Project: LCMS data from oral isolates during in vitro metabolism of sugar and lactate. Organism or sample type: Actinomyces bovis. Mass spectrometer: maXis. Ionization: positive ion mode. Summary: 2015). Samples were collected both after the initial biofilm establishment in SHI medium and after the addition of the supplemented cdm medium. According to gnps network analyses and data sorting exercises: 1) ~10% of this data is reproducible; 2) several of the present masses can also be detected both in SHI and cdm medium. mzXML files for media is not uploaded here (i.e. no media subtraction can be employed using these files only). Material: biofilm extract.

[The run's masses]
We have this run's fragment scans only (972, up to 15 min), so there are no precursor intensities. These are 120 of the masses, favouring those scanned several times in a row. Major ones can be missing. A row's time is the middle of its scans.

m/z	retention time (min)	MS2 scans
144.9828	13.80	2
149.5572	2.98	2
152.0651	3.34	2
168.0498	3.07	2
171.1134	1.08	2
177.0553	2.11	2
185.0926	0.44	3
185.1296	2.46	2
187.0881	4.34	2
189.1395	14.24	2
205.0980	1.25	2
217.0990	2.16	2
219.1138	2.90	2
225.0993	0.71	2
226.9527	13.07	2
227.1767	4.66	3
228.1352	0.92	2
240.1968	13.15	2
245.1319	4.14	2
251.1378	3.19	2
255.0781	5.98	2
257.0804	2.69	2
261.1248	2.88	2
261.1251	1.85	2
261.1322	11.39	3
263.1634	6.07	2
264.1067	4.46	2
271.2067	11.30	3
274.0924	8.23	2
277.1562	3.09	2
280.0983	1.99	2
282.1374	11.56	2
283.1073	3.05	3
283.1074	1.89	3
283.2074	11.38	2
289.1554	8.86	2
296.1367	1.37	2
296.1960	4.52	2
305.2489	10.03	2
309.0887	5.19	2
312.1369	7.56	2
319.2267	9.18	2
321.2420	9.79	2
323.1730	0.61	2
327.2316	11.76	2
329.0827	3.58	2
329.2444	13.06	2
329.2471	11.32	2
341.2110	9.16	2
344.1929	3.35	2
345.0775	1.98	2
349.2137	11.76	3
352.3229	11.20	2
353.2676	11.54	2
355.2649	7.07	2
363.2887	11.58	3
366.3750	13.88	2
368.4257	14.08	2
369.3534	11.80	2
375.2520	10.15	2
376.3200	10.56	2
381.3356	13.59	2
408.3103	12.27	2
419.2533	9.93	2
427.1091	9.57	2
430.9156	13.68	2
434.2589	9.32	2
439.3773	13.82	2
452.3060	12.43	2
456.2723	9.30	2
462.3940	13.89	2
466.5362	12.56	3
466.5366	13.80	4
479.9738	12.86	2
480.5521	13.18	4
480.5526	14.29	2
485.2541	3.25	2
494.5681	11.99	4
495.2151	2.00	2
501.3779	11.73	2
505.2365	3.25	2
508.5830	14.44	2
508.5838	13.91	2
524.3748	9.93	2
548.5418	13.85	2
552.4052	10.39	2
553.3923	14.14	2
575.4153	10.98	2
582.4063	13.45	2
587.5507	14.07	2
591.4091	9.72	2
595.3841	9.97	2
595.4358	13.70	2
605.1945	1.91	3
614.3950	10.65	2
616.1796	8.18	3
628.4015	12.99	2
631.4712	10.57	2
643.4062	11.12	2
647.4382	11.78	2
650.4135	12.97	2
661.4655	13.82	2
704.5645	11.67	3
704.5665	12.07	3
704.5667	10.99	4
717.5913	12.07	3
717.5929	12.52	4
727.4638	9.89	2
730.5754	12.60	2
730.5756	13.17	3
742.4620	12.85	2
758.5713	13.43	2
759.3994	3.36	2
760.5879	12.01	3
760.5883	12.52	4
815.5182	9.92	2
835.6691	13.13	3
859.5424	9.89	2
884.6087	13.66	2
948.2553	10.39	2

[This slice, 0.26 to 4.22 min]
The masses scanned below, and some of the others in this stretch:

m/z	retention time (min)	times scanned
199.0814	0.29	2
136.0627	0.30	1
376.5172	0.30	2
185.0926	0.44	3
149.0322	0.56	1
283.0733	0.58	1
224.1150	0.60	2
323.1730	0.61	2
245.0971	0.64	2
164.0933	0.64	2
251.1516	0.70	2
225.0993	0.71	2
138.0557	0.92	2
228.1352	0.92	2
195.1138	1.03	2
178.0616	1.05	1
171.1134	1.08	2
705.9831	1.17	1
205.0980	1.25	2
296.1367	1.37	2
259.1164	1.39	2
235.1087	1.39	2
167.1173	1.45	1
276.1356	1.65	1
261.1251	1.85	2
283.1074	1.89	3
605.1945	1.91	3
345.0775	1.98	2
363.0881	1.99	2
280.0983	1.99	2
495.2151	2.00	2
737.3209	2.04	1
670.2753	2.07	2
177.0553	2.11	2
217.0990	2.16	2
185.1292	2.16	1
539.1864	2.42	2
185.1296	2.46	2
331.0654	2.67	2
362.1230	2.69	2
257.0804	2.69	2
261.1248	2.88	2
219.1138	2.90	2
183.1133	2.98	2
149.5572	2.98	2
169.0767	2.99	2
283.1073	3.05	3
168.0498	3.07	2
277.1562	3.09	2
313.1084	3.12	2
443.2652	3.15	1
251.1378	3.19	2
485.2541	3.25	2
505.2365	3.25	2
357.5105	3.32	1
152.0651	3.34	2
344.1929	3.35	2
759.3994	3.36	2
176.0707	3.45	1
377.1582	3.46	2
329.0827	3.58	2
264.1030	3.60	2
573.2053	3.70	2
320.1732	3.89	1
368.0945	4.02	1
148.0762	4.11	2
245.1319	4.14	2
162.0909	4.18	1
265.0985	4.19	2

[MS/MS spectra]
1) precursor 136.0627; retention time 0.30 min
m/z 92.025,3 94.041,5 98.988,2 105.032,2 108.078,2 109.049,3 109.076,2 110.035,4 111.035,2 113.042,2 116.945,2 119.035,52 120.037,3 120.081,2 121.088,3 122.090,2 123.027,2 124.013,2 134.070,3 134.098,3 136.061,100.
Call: Ion formula C5H6N5+; adduct and structure open. Likely class: Imidazopyrimidines.
Peaks: m/z 92.025 C4H2N3+ loss of CH4N2; m/z 94.041 C4H4N3+ loss of CH2N2; m/z 109.049 C4H5N4+ loss of HCN; m/z 119.035 C5H3N4+ loss of NH3; m/z 136.061 precursor

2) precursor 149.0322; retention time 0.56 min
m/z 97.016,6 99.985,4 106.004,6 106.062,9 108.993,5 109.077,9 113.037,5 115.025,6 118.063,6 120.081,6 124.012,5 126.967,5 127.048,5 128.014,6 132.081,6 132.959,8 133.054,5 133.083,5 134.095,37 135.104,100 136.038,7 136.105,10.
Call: Ion formula probably C5H6N2NaO2+. This ion alone may not settle the call. Much of the strong signal is not assigned to this ion.

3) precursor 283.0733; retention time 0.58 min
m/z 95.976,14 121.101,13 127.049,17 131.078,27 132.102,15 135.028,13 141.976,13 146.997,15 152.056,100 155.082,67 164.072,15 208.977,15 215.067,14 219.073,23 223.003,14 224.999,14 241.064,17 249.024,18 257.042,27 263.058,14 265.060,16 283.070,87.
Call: Neutral losses: H2O to 265.060. No formula scored well. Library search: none.

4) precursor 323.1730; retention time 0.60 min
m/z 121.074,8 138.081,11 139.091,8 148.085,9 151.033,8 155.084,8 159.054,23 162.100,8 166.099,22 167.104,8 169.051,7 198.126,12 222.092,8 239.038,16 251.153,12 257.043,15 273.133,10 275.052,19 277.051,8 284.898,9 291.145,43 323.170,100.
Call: Neutral losses: CH4O to 291.145. No formula scored well. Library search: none.

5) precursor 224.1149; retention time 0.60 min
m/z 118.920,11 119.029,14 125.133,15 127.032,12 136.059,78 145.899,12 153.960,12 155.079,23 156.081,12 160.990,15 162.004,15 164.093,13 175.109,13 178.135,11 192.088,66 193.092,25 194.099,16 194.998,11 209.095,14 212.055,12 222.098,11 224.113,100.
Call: Neutral losses: CH4O to 192.088, C2H4O2 to 164.093. No formula scored well. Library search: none.

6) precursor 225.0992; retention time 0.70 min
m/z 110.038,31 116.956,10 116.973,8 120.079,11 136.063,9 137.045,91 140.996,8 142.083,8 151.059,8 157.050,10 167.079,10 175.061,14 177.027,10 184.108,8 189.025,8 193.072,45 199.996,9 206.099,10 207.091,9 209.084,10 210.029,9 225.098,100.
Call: Neutral losses: CH4O to 193.072. Formula candidates: C9H13N4O3+ 0.27. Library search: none.

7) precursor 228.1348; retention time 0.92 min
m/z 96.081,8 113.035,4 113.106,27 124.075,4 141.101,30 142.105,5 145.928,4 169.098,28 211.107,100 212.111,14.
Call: C10H18N3O3+; most likely C10H17N3O3 as [M+H]+. No structure assigned.
Peaks: m/z 96.081 C6H10N+ loss of C4H8N2O3; m/z 113.106 C6H13N2+ loss of C4H5NO3; m/z 141.101 C7H13N2O+ loss of C3H5NO2; m/z 169.098 C8H13N2O2+ loss of C2H5NO; m/z 211.107 C10H15N2O3+ loss of NH3
Ranked candidates for C10H17N3O3 [M+H]+: 39% Cordycedipeptide A, CCC(C)C1NC(=O)C(CC(N)=O)NC1=O; 20% CC(C)CC1NC(=O)C(CC(N)=O)NC1=O; 41% none of these

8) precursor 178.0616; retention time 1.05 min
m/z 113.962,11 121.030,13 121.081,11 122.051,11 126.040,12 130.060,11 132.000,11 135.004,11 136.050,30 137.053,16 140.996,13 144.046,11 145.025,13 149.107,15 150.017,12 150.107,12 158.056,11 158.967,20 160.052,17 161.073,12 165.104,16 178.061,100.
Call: Ion formula probably C8H8N3O2+. Much of the strong signal is not assigned to this ion.

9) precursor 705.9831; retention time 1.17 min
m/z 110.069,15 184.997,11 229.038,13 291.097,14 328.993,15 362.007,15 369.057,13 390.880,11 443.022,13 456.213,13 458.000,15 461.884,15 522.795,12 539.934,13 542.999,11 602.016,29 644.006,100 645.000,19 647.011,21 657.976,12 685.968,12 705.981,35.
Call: Neutral losses: HF to 685.968, CH4S to 657.976. No formula scored well. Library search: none.

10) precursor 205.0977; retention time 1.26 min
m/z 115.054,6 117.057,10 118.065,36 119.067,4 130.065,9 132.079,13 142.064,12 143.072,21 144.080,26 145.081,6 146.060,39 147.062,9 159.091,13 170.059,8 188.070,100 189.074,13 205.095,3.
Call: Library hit: Tryptophan; C11H12N2O2; [M+H]+; NC(Cc1c[nH]c2ccccc12)C(=O)O. Class: Organoheterocyclic compounds / Indoles and derivatives.
Peaks: m/z 115.054 C9H7+ loss of C2H6N2O2; m/z 118.065 C8H8N+ loss of C3H5NO2; m/z 130.065 C9H8N+ indolylmethyl (quinolinium); m/z 132.079 C9H10N+ loss of C2H3NO2; m/z 142.064 C10H8N+ loss of CH5NO2; m/z 144.080 C10H10N+ loss of CH3NO2; m/z 146.060 C9H8NO+ loss of C2H5NO; m/z 159.091 C10H11N2+ tryptophan immonium; m/z 170.059 C11H8NO+ loss of H2O + NH3; m/z 188.070 C11H10NO2+ loss of NH3; m/z 205.095 precursor

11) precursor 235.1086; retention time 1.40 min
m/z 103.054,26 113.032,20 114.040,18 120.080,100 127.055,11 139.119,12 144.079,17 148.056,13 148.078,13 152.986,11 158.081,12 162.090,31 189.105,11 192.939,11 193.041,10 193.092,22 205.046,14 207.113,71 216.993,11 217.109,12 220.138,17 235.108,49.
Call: Ion formula C12H15N2O3+; adduct and structure open.
Peaks: m/z 103.054 C8H7+ loss of C4H8N2O3; m/z 120.080 C8H10N+ loss of C4H5NO3; m/z 127.055 C10H7+ loss of C2H8N2O3; m/z 144.079 C10H10N+ loss of C2H5NO3; m/z 158.081 C7H12NO3+ loss of C5H3N; m/z 162.090 C10H12NO+ loss of C2H3NO2; m/z 207.113 C11H15N2O2+ loss of CO; m/z 235.108 precursor
Ranked candidates for C12H14N2O3 [M+H]+: 19% CYCLO(-PHE-SER), O=C1NC(Cc2ccccc2)C(=O)NC1CO; 81% none of these

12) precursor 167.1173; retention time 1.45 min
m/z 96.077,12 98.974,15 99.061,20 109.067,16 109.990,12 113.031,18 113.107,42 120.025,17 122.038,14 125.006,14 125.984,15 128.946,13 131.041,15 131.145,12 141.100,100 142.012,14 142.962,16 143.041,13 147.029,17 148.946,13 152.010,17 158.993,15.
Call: By mass alone: 113.107 C6H13N2+. No formula scored well. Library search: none.

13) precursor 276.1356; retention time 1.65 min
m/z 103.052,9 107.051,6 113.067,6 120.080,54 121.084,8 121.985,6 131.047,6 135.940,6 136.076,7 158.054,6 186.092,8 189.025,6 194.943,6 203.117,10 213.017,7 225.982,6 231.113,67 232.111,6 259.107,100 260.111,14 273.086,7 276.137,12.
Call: Ion formula probably C14H18N3O3+.
Peaks: m/z 103.052 C8H7+ loss of C6H11N3O3; m/z 120.080 C8H10N+ loss of C6H8N2O3; m/z 136.076 C8H10NO+ loss of C6H8N2O2; m/z 158.054 C5H8N3O3+ loss of C9H10; m/z 186.092 C12H12NO+ loss of C2H6N2O2; m/z 203.117 C12H15N2O+ loss of C2H3NO2; m/z 231.113 C13H15N2O2+ loss of CH3NO; m/z 259.107 C14H15N2O3+ loss of NH3

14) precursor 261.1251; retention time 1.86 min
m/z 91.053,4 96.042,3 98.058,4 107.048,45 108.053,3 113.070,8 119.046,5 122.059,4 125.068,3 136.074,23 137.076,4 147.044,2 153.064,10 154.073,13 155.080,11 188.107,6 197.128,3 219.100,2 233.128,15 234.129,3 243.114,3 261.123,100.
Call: Formula C14H16N2O3, ion [M+H]+. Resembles cyclo(tyrosyl-prolyl) (O=C1NC(Cc2ccc(O)cc2)C(=O)N2CCCC12) but not peak for peak; possibly an isomer.
Peaks: m/z 91.053 C7H7+ loss of C7H10N2O3; m/z 98.058 C5H8NO+ loss of C9H9NO2; m/z 107.048 C7H7O+ loss of C7H10N2O2; m/z 113.070 C5H9N2O+ loss of C9H8O2; m/z 119.046 C3H7N2O3+ loss of C11H10; m/z 122.059 C7H8NO+ loss of C7H9NO2; m/z 136.074 C8H10NO+ loss of C6H7NO2; m/z 147.044 C9H7O2+ loss of C5H10N2O; m/z 153.064 C7H9N2O2+ loss of C7H8O; m/z 155.080 C7H11N2O2+ loss of C7H6O; m/z 188.107 C12H14NO+ loss of C2H3NO2; m/z 233.128 C13H17N2O2+ loss of CO; m/z 261.123 precursor

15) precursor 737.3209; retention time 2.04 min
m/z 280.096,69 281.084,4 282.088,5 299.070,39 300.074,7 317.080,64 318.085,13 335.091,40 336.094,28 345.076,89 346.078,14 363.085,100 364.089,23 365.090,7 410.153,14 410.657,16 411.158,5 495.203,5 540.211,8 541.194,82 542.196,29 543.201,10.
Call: Formula candidates: C40H49O13+ 0.12. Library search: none.

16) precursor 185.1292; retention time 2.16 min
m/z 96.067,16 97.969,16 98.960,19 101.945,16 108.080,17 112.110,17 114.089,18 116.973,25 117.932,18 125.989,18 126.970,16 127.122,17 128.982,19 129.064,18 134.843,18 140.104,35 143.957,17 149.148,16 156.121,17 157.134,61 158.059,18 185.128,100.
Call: Ion formula probably C9H17N2O2+. Much of the strong signal is not assigned to this ion.

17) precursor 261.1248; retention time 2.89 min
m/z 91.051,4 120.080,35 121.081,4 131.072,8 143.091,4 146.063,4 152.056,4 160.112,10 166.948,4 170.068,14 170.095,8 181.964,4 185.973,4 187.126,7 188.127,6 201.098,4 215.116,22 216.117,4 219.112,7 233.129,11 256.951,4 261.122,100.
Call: C14H17N2O3+; most likely C14H16N2O3 as [M+H]+. No structure assigned.
Peaks: m/z 91.051 C2H7N2O2+ loss of C12H10O; m/z 120.080 C8H10N+ loss of C6H7NO3; m/z 131.072 C6H11O3+ loss of C8H6N2; m/z 160.112 C11H14N+ loss of C3H3NO3; m/z 170.095 C12H12N+ loss of C2H5NO3; m/z 215.116 C13H15N2O+ loss of CH2O2; m/z 219.112 C12H15N2O2+ loss of C2H2O; m/z 233.129 C13H17N2O2+ loss of CO; m/z 261.122 precursor

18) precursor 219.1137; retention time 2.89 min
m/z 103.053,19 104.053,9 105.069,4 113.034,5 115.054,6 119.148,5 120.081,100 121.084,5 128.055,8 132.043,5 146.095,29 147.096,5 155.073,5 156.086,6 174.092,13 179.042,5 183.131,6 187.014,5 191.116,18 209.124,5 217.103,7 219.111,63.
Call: C12H15N2O2+; most likely C12H14N2O2 as [M+H]+. No structure assigned. Likely class: Carboxylic acids and derivatives.
Peaks: m/z 103.053 C8H7+ loss of C4H8N2O2; m/z 105.069 C8H9+ loss of C4H6N2O2; m/z 113.034 C4H5N2O2+ loss of C8H10; m/z 115.054 C9H7+ loss of C3H8N2O2; m/z 120.081 C8H10N+ loss of C4H5NO2; m/z 132.043 C8H6NO+ loss of C4H9NO; m/z 146.095 C10H12N+ loss of C2H3NO2; m/z 174.092 C11H12NO+ loss of CH3NO; m/z 191.116 C11H15N2O+ loss of CO; m/z 219.111 precursor
Ranked candidates for C12H14N2O2 [M+H]+: 52% Cyclo(L-Phe-Ala), CC1NC(=O)C(Cc2ccccc2)NC1=O; 48% none of these

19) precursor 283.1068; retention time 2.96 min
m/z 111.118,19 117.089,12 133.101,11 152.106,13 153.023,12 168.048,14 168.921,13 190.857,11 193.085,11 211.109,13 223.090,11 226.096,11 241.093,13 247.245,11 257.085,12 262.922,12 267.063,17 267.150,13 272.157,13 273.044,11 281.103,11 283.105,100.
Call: Ion formula probably C16H15N2O3+. A better scan would help confirm this. Much of the strong signal is not assigned to this ion.

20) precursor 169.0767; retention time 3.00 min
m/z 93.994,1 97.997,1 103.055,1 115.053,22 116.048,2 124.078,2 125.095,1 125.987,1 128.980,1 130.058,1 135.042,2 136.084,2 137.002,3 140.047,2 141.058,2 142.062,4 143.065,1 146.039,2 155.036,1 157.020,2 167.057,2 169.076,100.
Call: C11H9N2+; most likely C11H8N2 as [M+H]+. No structure assigned.
Peaks: m/z 103.055 C8H7+ loss of C3H2N2; m/z 115.053 C9H7+ loss of C2H2N2; m/z 116.048 C8H6N+ loss of C3H3N; m/z 169.076 precursor

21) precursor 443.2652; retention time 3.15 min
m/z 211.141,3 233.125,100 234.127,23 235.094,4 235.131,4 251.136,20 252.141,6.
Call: Ion formula C22H36N4NaO4+; adduct and structure open.

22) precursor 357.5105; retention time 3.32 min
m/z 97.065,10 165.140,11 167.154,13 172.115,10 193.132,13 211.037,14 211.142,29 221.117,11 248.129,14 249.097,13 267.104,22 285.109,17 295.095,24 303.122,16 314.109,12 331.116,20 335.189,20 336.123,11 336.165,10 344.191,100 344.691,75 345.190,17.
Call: No formula scored well. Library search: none.

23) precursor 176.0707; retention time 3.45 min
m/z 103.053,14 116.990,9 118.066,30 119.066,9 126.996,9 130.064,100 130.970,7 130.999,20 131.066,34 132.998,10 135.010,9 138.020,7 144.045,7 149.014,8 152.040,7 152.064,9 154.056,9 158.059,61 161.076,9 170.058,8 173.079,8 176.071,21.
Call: C10H10NO2+; most likely C10H9NO2 as [M+H]+. No structure assigned.
Peaks: m/z 103.053 C8H7+ loss of C2H3NO2; m/z 118.066 C8H8N+ loss of C2H2O2; m/z 130.064 C9H8N+ loss of CH2O2; m/z 144.045 C9H6NO+ loss of CH4O; m/z 158.059 C10H8NO+ loss of H2O; m/z 176.071 precursor

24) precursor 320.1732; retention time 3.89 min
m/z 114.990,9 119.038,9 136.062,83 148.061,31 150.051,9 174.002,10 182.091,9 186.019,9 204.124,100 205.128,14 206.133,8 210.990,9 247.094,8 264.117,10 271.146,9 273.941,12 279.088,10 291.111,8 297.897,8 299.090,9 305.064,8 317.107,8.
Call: Ion formula probably C15H22N5O3+.
Peaks: m/z 136.062 C5H6N5+ loss of C10H16O3; m/z 148.061 C6H6N5+ loss of C9H16O3; m/z 182.091 C8H12N3O2+ loss of C7H10N2O; m/z 204.124 C10H14N5+ loss of C5H8O3

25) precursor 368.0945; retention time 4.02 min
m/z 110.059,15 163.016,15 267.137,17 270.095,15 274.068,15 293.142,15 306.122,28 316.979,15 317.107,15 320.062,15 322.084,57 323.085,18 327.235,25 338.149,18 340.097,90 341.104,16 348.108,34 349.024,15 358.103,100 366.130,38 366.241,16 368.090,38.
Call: Neutral losses: CO to 340.097, CH2O2 to 322.084. No formula scored well. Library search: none.

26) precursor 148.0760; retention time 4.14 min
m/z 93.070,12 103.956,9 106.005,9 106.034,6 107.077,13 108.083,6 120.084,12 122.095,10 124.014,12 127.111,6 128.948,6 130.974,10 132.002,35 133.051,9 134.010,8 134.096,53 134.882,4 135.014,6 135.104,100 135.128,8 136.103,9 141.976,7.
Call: Ion formula probably C9H10NO+. This spectrum alone may not be enough to confirm it. Much of the strong signal is not assigned to this ion.

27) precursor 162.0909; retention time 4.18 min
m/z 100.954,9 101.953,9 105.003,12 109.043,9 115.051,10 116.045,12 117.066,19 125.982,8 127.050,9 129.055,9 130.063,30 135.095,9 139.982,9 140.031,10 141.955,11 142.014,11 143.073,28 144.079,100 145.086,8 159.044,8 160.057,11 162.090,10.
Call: C10H12NO+; most likely C10H11NO as [M+H]+. No structure assigned.
Peaks: m/z 144.079 C10H10N+ loss of H2O; m/z 162.090 precursor
Ranked candidates for C10H11NO [M+H]+: 28% Indole-3-ethanol, OCCc1c[nH]c2ccccc12; 3% Dereplicator Identification - Pediculine, CC1C=C(CO)c2ccncc21; 69% none of these

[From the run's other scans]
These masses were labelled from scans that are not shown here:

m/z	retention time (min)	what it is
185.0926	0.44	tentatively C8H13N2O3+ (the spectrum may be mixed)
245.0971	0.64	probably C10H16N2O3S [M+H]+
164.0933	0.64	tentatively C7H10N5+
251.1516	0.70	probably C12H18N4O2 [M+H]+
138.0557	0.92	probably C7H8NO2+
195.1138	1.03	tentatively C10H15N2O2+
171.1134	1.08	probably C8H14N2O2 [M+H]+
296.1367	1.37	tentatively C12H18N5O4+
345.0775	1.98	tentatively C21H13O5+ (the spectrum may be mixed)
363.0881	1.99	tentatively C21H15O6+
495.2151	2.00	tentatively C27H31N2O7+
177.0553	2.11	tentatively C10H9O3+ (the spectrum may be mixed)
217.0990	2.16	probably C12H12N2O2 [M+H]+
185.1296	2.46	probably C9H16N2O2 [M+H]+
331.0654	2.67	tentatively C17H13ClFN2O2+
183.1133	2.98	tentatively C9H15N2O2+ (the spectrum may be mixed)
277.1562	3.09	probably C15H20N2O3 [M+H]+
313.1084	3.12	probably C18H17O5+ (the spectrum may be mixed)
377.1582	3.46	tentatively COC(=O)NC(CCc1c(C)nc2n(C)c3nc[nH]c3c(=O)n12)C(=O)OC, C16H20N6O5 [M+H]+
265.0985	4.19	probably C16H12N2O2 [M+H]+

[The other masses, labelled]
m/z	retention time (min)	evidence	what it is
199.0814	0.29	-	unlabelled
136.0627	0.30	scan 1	C5H6N5+
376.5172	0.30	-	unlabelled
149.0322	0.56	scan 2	tentatively C5H6N2NaO2+ (the spectrum may be mixed)
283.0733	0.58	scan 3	unlabelled
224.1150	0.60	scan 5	unlabelled
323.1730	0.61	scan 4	unlabelled
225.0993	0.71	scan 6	unlabelled
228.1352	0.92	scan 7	probably C10H17N3O3 [M+H]+
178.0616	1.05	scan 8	tentatively C8H8N3O2+ (the spectrum may be mixed)
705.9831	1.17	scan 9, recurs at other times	unlabelled (perhaps background, or a peak's tail)
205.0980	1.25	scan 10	putatively Tryptophan, C11H12N2O2 [M+H]+
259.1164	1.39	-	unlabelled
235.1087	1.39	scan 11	C12H15N2O3+
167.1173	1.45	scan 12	unlabelled
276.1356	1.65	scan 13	tentatively C14H18N3O3+
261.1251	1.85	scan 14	tentatively cyclo(tyrosyl-prolyl) or an isomer, C14H16N2O3 [M+H]+
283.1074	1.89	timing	probably [M+Na]+ of the molecule that gives 261.1251 (tentatively cyclo(tyrosyl-prolyl) or an isomer)
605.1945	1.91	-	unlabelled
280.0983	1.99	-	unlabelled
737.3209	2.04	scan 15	unlabelled
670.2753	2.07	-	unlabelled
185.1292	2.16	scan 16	tentatively C9H17N2O2+ (the spectrum may be mixed)
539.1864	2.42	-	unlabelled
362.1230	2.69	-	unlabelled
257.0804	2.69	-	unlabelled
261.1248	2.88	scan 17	probably C14H16N2O3 [M+H]+
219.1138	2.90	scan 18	probably C12H14N2O2 [M+H]+
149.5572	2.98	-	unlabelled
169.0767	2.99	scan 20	probably C11H8N2 [M+H]+
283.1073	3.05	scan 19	tentatively C16H15N2O3+ (the spectrum may be mixed)
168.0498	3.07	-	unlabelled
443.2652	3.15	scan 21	C22H36N4NaO4+
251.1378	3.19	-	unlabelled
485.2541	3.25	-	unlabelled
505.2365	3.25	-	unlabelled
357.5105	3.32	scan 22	unlabelled
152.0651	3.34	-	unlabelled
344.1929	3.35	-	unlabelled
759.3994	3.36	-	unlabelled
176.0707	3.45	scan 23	probably C10H9NO2 [M+H]+
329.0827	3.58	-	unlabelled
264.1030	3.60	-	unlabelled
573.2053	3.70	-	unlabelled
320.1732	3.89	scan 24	tentatively C15H22N5O3+
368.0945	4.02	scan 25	unlabelled
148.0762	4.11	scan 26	tentatively C9H10NO+ (the spectrum may be mixed)
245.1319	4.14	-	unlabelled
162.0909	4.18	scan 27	probably C10H11NO [M+H]+

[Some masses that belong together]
- At 1.85 min, 2 masses probably come from one molecule, tentatively cyclo(tyrosyl-prolyl) or an isomer (C14H16N2O3): 261.1251 [M+H]+ and 283.1074 [M+Na]+.